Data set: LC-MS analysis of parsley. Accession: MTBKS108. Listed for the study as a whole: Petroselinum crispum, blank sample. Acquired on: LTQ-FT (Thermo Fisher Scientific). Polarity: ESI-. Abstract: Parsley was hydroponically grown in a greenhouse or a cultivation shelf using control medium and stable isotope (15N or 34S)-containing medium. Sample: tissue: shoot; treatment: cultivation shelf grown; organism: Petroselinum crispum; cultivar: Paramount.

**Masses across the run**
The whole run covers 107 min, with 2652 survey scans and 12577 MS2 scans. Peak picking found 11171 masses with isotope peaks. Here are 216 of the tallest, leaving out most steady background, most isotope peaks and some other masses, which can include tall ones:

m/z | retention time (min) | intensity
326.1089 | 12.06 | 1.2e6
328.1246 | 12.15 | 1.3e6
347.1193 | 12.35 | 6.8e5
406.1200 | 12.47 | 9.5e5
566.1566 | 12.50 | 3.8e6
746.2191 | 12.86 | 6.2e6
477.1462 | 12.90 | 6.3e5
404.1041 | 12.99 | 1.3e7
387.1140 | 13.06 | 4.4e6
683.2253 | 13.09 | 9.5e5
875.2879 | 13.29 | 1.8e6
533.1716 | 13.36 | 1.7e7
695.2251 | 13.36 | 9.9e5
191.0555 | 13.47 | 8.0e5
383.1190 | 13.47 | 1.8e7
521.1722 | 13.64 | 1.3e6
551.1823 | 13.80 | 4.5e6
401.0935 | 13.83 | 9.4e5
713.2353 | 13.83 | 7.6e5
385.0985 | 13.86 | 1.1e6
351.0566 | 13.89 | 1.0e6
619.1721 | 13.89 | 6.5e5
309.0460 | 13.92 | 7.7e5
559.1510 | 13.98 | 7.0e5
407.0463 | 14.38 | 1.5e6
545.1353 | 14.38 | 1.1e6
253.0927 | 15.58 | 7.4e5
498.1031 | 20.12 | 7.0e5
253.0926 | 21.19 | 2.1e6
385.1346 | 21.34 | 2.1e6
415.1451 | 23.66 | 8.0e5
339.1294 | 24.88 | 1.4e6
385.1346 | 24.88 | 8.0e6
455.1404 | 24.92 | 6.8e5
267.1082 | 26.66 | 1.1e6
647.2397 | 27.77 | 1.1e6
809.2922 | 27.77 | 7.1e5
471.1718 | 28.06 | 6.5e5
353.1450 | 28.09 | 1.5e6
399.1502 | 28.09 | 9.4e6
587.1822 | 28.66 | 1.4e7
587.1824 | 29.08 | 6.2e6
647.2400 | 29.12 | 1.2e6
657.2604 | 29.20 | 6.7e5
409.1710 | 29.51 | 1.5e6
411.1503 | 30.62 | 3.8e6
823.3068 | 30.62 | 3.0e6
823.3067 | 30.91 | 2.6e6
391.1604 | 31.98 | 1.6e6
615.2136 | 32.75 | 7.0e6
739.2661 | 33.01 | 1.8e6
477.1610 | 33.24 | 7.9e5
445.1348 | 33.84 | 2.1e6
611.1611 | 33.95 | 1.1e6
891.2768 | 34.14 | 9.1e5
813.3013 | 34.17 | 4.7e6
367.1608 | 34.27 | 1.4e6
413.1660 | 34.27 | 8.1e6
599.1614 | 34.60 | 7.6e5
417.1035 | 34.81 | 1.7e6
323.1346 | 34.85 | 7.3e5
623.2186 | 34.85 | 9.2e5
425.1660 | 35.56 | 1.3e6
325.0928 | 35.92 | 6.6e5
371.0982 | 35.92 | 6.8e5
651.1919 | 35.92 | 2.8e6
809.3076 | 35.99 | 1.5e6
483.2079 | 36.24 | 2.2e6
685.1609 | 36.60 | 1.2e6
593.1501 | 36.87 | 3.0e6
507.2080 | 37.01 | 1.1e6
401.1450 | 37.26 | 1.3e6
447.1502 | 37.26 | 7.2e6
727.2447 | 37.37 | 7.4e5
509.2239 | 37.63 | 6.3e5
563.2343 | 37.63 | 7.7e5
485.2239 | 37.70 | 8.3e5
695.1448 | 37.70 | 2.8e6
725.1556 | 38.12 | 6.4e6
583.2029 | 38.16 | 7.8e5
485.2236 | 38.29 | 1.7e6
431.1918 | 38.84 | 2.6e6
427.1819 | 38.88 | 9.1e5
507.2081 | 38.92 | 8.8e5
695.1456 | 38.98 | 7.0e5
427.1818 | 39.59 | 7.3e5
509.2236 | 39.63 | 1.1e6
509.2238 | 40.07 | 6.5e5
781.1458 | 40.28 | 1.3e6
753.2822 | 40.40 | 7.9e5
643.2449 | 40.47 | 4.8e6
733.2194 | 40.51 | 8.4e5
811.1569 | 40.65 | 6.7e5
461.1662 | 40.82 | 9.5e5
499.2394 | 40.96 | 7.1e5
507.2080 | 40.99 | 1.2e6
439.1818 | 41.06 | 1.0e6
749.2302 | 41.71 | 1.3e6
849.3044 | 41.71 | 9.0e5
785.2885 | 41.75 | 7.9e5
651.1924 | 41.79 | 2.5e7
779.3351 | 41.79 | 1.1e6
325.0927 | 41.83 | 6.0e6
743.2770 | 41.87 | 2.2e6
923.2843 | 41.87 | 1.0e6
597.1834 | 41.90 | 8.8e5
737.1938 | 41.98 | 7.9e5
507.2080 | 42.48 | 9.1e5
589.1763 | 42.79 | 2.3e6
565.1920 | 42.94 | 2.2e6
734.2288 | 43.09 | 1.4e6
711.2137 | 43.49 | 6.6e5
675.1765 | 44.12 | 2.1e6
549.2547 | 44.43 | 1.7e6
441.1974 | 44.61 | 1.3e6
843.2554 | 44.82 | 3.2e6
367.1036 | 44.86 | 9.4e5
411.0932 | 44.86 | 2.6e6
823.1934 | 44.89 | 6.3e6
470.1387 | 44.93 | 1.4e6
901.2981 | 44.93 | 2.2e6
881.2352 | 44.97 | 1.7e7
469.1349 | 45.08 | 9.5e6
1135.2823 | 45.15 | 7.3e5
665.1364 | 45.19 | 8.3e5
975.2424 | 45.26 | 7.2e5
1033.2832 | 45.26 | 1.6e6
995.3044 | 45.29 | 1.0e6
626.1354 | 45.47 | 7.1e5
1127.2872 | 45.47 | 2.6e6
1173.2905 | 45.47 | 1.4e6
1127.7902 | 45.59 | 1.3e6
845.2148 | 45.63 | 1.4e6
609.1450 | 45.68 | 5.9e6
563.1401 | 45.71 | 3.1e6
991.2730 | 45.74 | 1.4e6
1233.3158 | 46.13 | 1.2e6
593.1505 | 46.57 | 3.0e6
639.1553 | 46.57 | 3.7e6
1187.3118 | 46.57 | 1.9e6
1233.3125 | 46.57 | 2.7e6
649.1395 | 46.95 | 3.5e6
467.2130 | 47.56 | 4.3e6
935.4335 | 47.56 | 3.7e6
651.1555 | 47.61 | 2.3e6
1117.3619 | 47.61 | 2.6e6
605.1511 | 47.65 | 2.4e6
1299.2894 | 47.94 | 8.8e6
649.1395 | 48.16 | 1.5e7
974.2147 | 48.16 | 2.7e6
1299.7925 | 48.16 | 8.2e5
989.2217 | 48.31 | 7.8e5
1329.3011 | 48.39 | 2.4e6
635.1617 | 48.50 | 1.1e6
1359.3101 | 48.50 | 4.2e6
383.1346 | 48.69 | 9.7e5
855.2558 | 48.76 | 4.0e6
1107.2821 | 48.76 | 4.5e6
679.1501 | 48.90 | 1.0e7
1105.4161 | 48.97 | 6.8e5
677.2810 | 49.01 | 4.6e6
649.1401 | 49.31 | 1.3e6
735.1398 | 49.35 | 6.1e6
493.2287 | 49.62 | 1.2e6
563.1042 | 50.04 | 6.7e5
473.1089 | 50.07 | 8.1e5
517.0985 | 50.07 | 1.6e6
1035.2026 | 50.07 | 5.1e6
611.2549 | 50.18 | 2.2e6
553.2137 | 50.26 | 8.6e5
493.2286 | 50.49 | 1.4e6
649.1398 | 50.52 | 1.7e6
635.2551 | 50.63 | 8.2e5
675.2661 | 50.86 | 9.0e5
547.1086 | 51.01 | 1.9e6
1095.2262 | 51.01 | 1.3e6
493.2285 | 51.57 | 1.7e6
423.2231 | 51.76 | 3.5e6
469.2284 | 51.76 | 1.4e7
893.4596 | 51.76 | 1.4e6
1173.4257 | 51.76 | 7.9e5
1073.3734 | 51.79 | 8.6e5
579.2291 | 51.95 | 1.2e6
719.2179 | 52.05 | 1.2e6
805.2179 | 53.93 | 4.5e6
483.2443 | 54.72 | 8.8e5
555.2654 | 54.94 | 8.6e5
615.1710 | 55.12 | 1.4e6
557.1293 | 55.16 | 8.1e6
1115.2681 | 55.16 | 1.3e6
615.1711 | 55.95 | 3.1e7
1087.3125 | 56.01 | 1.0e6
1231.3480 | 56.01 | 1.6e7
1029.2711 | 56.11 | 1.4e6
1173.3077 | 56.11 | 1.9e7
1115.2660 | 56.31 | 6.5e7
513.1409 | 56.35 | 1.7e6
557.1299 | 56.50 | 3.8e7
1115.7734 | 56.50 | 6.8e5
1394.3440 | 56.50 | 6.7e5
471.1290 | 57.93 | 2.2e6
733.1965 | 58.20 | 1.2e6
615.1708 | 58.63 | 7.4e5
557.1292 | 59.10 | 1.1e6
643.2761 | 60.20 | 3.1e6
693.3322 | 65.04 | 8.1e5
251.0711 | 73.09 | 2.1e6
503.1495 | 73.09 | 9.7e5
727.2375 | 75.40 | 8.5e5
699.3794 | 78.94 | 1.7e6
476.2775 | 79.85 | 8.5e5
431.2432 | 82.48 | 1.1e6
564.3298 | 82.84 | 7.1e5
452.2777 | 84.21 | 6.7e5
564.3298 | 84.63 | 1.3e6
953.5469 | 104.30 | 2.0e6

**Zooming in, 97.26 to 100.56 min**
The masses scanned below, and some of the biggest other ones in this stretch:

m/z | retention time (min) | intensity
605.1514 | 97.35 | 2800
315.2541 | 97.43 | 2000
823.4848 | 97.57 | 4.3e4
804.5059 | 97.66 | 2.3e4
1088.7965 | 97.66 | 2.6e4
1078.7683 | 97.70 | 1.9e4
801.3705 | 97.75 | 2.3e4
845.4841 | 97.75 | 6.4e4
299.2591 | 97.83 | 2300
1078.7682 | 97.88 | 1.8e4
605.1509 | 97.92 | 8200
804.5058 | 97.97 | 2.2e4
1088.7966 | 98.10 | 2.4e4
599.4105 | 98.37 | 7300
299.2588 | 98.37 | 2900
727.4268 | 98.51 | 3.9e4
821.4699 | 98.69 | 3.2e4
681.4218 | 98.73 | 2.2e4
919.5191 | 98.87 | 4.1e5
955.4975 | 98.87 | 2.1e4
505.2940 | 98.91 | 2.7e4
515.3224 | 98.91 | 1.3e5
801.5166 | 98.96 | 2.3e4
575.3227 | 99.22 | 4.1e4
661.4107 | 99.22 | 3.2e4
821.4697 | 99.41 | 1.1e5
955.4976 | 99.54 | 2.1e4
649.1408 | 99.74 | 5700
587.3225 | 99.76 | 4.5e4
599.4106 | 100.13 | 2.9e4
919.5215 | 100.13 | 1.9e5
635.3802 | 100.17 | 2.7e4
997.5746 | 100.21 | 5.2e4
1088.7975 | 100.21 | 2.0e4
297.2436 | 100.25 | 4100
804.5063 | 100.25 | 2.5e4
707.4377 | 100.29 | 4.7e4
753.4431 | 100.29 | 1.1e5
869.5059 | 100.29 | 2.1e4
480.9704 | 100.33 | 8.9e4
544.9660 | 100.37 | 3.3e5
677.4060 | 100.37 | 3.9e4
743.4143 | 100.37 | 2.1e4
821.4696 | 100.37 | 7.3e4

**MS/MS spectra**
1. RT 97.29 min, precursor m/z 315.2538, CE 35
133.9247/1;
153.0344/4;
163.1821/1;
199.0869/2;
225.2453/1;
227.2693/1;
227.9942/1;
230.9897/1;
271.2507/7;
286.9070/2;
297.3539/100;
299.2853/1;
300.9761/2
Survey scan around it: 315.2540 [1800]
Ion formula probably C18H35O4-. Much of the strong signal is not assigned to this ion.

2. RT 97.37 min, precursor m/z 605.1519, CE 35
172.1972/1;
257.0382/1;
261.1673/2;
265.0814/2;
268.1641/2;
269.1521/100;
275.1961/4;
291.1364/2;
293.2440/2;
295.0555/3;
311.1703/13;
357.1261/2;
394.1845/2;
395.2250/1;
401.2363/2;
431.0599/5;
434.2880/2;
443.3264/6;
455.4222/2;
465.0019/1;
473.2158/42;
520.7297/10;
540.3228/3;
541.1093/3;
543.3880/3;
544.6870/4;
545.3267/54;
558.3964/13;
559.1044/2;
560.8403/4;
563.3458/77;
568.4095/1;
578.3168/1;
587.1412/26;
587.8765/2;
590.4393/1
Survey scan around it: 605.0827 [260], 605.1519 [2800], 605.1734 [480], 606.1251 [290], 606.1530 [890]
Ion formula probably C28H29O15-. A better scan would help confirm this. Much of the strong signal is not assigned to this ion.

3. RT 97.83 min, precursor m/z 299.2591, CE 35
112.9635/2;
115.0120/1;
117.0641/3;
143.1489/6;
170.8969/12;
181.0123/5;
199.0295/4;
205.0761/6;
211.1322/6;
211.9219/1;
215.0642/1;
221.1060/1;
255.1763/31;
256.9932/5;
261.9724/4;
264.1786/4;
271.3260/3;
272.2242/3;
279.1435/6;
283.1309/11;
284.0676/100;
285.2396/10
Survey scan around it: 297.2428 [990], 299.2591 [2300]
Ion formula probably C18H35O3-. Much of the strong signal is not assigned to this ion.

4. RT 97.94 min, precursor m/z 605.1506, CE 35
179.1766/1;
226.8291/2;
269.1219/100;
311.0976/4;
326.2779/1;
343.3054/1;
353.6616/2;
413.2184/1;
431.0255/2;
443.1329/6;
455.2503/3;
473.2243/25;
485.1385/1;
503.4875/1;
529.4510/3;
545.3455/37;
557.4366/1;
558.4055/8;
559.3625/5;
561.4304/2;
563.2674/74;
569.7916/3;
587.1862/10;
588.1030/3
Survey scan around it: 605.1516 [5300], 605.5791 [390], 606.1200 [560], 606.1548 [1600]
Ion formula probably C28H29O15-. A better scan would help confirm this. Much of the strong signal is not assigned to this ion.

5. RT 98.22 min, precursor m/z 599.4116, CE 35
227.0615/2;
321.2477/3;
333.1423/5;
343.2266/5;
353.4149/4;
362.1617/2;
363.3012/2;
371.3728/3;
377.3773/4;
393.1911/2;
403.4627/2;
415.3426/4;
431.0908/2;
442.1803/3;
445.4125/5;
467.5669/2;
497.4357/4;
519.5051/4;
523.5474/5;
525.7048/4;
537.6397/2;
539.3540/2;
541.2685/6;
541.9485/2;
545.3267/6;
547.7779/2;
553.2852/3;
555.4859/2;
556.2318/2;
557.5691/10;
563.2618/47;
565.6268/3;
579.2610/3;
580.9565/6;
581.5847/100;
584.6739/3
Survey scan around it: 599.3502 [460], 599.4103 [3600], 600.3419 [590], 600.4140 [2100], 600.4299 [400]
Ion formula probably C40H55O4-. A better scan would help confirm this. Much of the strong signal is not assigned to this ion.

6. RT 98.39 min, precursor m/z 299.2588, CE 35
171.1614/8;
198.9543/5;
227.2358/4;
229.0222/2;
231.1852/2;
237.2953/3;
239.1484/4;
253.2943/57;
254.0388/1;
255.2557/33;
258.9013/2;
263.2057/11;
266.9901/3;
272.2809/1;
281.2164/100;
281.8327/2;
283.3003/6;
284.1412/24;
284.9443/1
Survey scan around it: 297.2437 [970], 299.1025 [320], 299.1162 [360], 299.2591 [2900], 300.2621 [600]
Ion formula probably C18H35O3-. Much of the strong signal is not assigned to this ion.

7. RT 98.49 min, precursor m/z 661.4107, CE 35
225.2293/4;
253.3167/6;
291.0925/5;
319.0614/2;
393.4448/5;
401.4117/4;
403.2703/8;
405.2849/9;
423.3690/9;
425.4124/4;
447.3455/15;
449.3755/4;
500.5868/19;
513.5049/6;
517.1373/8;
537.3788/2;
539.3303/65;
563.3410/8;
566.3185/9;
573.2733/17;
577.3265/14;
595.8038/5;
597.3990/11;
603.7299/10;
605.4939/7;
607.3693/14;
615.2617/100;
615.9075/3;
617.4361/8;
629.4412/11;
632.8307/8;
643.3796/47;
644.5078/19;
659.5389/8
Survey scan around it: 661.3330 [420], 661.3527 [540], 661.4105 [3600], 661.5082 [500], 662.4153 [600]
Ion formula probably C41H57O7-. A better scan would help confirm this. Much of the strong signal is not assigned to this ion.

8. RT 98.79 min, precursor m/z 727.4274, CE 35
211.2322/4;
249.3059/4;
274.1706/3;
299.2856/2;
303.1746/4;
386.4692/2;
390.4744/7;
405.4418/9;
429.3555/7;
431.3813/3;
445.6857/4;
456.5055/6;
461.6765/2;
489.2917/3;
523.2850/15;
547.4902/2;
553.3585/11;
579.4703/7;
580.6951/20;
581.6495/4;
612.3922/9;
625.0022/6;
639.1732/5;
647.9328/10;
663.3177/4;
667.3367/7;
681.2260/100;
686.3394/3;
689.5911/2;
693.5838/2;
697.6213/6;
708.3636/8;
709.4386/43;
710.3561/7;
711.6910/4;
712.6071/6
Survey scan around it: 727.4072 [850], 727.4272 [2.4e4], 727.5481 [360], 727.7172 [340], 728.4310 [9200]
Ion formula probably C38H63O13-. This ion alone may not settle the call. Much of the strong signal is not assigned to this ion.

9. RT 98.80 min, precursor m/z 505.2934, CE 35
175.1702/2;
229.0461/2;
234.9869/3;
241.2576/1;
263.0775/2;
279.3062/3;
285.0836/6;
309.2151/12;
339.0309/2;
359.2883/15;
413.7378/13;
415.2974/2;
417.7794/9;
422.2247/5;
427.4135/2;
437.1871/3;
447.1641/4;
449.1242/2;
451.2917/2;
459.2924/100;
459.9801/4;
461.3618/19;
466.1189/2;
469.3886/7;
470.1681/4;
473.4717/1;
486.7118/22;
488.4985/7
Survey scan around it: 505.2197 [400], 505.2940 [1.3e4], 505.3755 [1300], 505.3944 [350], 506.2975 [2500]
Tentative formulas, best first: C32H41O5-, score 0.13.

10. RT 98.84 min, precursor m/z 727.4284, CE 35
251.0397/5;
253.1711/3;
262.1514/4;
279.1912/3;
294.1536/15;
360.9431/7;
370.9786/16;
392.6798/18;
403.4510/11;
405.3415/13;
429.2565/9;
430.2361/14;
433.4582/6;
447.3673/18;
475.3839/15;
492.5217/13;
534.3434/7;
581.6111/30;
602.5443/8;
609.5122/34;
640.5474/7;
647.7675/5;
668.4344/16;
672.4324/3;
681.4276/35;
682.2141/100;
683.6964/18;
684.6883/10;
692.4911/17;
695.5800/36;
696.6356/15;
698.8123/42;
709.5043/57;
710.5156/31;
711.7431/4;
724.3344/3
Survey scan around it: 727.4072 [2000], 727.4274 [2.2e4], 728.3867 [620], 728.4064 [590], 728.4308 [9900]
Ion formula probably C38H63O13-. This ion alone may not settle the call. Much of the strong signal is not assigned to this ion.

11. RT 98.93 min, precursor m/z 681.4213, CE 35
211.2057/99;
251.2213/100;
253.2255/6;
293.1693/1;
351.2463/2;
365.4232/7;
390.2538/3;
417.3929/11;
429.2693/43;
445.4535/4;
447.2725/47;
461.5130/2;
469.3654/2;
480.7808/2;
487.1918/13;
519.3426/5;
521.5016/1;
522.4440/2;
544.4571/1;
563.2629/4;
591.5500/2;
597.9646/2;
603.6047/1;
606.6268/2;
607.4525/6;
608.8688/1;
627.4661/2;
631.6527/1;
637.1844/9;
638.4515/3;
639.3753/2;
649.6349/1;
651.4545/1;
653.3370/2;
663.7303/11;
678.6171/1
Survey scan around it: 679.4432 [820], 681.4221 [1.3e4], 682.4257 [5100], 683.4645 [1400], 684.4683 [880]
Ion formula probably C37H61O11-. A better scan would help confirm this.

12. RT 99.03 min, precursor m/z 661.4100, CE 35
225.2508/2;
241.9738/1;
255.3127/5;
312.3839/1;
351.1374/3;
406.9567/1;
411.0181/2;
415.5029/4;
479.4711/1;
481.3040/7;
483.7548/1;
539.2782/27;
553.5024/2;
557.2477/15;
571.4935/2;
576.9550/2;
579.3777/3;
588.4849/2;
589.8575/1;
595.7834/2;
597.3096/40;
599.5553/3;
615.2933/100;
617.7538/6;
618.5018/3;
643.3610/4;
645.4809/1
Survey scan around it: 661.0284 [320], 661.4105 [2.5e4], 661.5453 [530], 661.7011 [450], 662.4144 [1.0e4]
Ion formula probably C41H57O7-. A better scan would help confirm this. Much of the strong signal is not assigned to this ion.

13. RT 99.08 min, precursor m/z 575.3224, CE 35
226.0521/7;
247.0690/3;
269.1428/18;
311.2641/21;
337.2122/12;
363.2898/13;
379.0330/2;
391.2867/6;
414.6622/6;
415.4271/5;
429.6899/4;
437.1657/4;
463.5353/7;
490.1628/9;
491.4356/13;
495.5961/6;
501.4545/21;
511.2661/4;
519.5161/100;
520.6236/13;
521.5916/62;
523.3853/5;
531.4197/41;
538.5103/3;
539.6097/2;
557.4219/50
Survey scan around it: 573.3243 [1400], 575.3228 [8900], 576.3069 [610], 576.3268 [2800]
Ion formula probably C32H47O9-. Much of the strong signal is not assigned to this ion.

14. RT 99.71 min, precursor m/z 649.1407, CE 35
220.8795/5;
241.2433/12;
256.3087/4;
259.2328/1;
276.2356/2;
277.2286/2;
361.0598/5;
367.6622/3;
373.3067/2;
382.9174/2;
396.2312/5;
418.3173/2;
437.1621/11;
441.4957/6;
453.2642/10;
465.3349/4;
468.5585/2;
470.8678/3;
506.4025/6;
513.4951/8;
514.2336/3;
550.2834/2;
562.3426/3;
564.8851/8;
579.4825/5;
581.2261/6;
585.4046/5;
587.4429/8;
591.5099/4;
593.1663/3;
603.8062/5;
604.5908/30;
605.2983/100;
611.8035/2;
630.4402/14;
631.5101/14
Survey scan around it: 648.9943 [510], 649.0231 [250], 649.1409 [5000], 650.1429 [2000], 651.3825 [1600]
Ion formula probably C29H29O17-. Much of the strong signal is not assigned to this ion.

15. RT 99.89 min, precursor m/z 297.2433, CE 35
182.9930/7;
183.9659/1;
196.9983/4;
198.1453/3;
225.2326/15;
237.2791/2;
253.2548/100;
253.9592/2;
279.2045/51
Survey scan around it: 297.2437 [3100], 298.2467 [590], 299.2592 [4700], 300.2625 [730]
Ion formula C18H33O3-; adduct and structure open.
Structure candidates for C18H34O3 [M-H]-, most likely first:
  0.25 10-Oxooctadecanoic acid, CCCCCCCCC(=O)CCCCCCCCC(=O)O
  0.05 12-Oxooctadecanoic acid, CCCCCCC(=O)CCCCCCCCCCC(=O)O
  0.03 3-oxooctadecanoic acid, CCCCCCCCCCCCCCCC(=O)CC(=O)O
  0.67 something else
Peaks:
  m/z 253.2548 C17H33O- (CO2 lost)

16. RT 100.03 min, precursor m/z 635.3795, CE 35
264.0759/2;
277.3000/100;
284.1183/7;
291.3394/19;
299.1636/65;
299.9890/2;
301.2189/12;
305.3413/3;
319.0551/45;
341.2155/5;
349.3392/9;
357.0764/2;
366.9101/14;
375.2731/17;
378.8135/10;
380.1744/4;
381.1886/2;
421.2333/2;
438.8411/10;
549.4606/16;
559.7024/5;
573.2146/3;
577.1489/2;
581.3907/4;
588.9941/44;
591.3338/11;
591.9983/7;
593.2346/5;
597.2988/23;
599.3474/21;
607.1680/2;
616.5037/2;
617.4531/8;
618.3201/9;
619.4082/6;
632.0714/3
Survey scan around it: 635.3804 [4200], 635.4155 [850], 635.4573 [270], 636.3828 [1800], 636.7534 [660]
Ion formula probably C35H55O10-. Much of the strong signal is not assigned to this ion.

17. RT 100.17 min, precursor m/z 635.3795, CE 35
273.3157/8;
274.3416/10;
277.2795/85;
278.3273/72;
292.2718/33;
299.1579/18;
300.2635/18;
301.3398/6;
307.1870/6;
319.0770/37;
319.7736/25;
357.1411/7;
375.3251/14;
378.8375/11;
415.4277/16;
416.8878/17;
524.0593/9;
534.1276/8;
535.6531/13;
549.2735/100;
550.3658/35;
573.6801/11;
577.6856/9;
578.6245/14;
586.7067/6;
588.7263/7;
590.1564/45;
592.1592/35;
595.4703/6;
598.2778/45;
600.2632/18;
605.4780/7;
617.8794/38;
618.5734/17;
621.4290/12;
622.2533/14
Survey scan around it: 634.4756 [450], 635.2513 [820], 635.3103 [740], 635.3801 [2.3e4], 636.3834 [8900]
Ion formula probably C35H55O10-. Much of the strong signal is not assigned to this ion.

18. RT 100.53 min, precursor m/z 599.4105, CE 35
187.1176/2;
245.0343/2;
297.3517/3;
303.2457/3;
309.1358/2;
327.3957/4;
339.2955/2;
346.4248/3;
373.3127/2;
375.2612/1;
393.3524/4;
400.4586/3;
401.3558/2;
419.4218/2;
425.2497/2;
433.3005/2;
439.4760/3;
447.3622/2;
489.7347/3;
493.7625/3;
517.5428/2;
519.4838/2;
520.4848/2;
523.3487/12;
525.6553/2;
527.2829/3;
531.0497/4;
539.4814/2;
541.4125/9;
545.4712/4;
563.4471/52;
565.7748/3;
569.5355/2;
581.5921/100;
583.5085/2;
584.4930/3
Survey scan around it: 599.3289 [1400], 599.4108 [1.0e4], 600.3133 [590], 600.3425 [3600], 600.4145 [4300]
Ion formula probably C40H55O4-. Much of the strong signal is not assigned to this ion.

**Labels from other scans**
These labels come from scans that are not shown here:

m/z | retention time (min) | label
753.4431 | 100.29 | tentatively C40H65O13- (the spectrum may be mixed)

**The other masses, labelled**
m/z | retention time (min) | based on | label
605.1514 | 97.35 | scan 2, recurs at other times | tentatively C28H29O15- (the spectrum may be mixed) (perhaps background, or a peak's tail)
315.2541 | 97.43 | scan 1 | tentatively C18H35O4- (the spectrum may be mixed)
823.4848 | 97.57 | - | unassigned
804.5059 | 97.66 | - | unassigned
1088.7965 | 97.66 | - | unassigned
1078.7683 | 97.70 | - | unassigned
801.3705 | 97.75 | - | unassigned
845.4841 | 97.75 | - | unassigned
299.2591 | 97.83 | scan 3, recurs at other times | tentatively C18H35O3- (the spectrum may be mixed) (perhaps background, or a peak's tail)
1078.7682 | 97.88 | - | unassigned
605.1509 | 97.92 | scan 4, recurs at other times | tentatively C28H29O15- (the spectrum may be mixed) (perhaps background, or a peak's tail)
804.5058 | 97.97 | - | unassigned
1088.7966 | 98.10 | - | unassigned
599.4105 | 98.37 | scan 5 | tentatively C40H55O4- (the spectrum may be mixed)
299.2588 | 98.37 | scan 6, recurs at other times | tentatively C18H35O3- (the spectrum may be mixed) (perhaps background, or a peak's tail)
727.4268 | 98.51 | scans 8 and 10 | tentatively C38H63O13- (the spectrum may be mixed)
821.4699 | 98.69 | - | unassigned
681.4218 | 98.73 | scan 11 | tentatively C37H61O11-
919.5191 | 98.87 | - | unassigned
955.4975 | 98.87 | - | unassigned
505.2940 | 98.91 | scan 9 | unassigned
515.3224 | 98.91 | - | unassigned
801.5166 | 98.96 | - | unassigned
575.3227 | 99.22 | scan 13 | tentatively C32H47O9- (the spectrum may be mixed)
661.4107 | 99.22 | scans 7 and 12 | tentatively C41H57O7- (the spectrum may be mixed)
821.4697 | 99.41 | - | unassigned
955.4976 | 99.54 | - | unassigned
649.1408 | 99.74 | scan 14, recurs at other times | tentatively C29H29O17- (the spectrum may be mixed) (perhaps background, or a peak's tail)
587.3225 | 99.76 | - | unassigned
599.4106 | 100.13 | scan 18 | tentatively C40H55O4- (the spectrum may be mixed)
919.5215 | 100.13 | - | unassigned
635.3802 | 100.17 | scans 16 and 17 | tentatively C35H55O10- (the spectrum may be mixed)
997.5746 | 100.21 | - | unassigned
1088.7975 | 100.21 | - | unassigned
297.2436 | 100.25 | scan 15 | C18H33O3-
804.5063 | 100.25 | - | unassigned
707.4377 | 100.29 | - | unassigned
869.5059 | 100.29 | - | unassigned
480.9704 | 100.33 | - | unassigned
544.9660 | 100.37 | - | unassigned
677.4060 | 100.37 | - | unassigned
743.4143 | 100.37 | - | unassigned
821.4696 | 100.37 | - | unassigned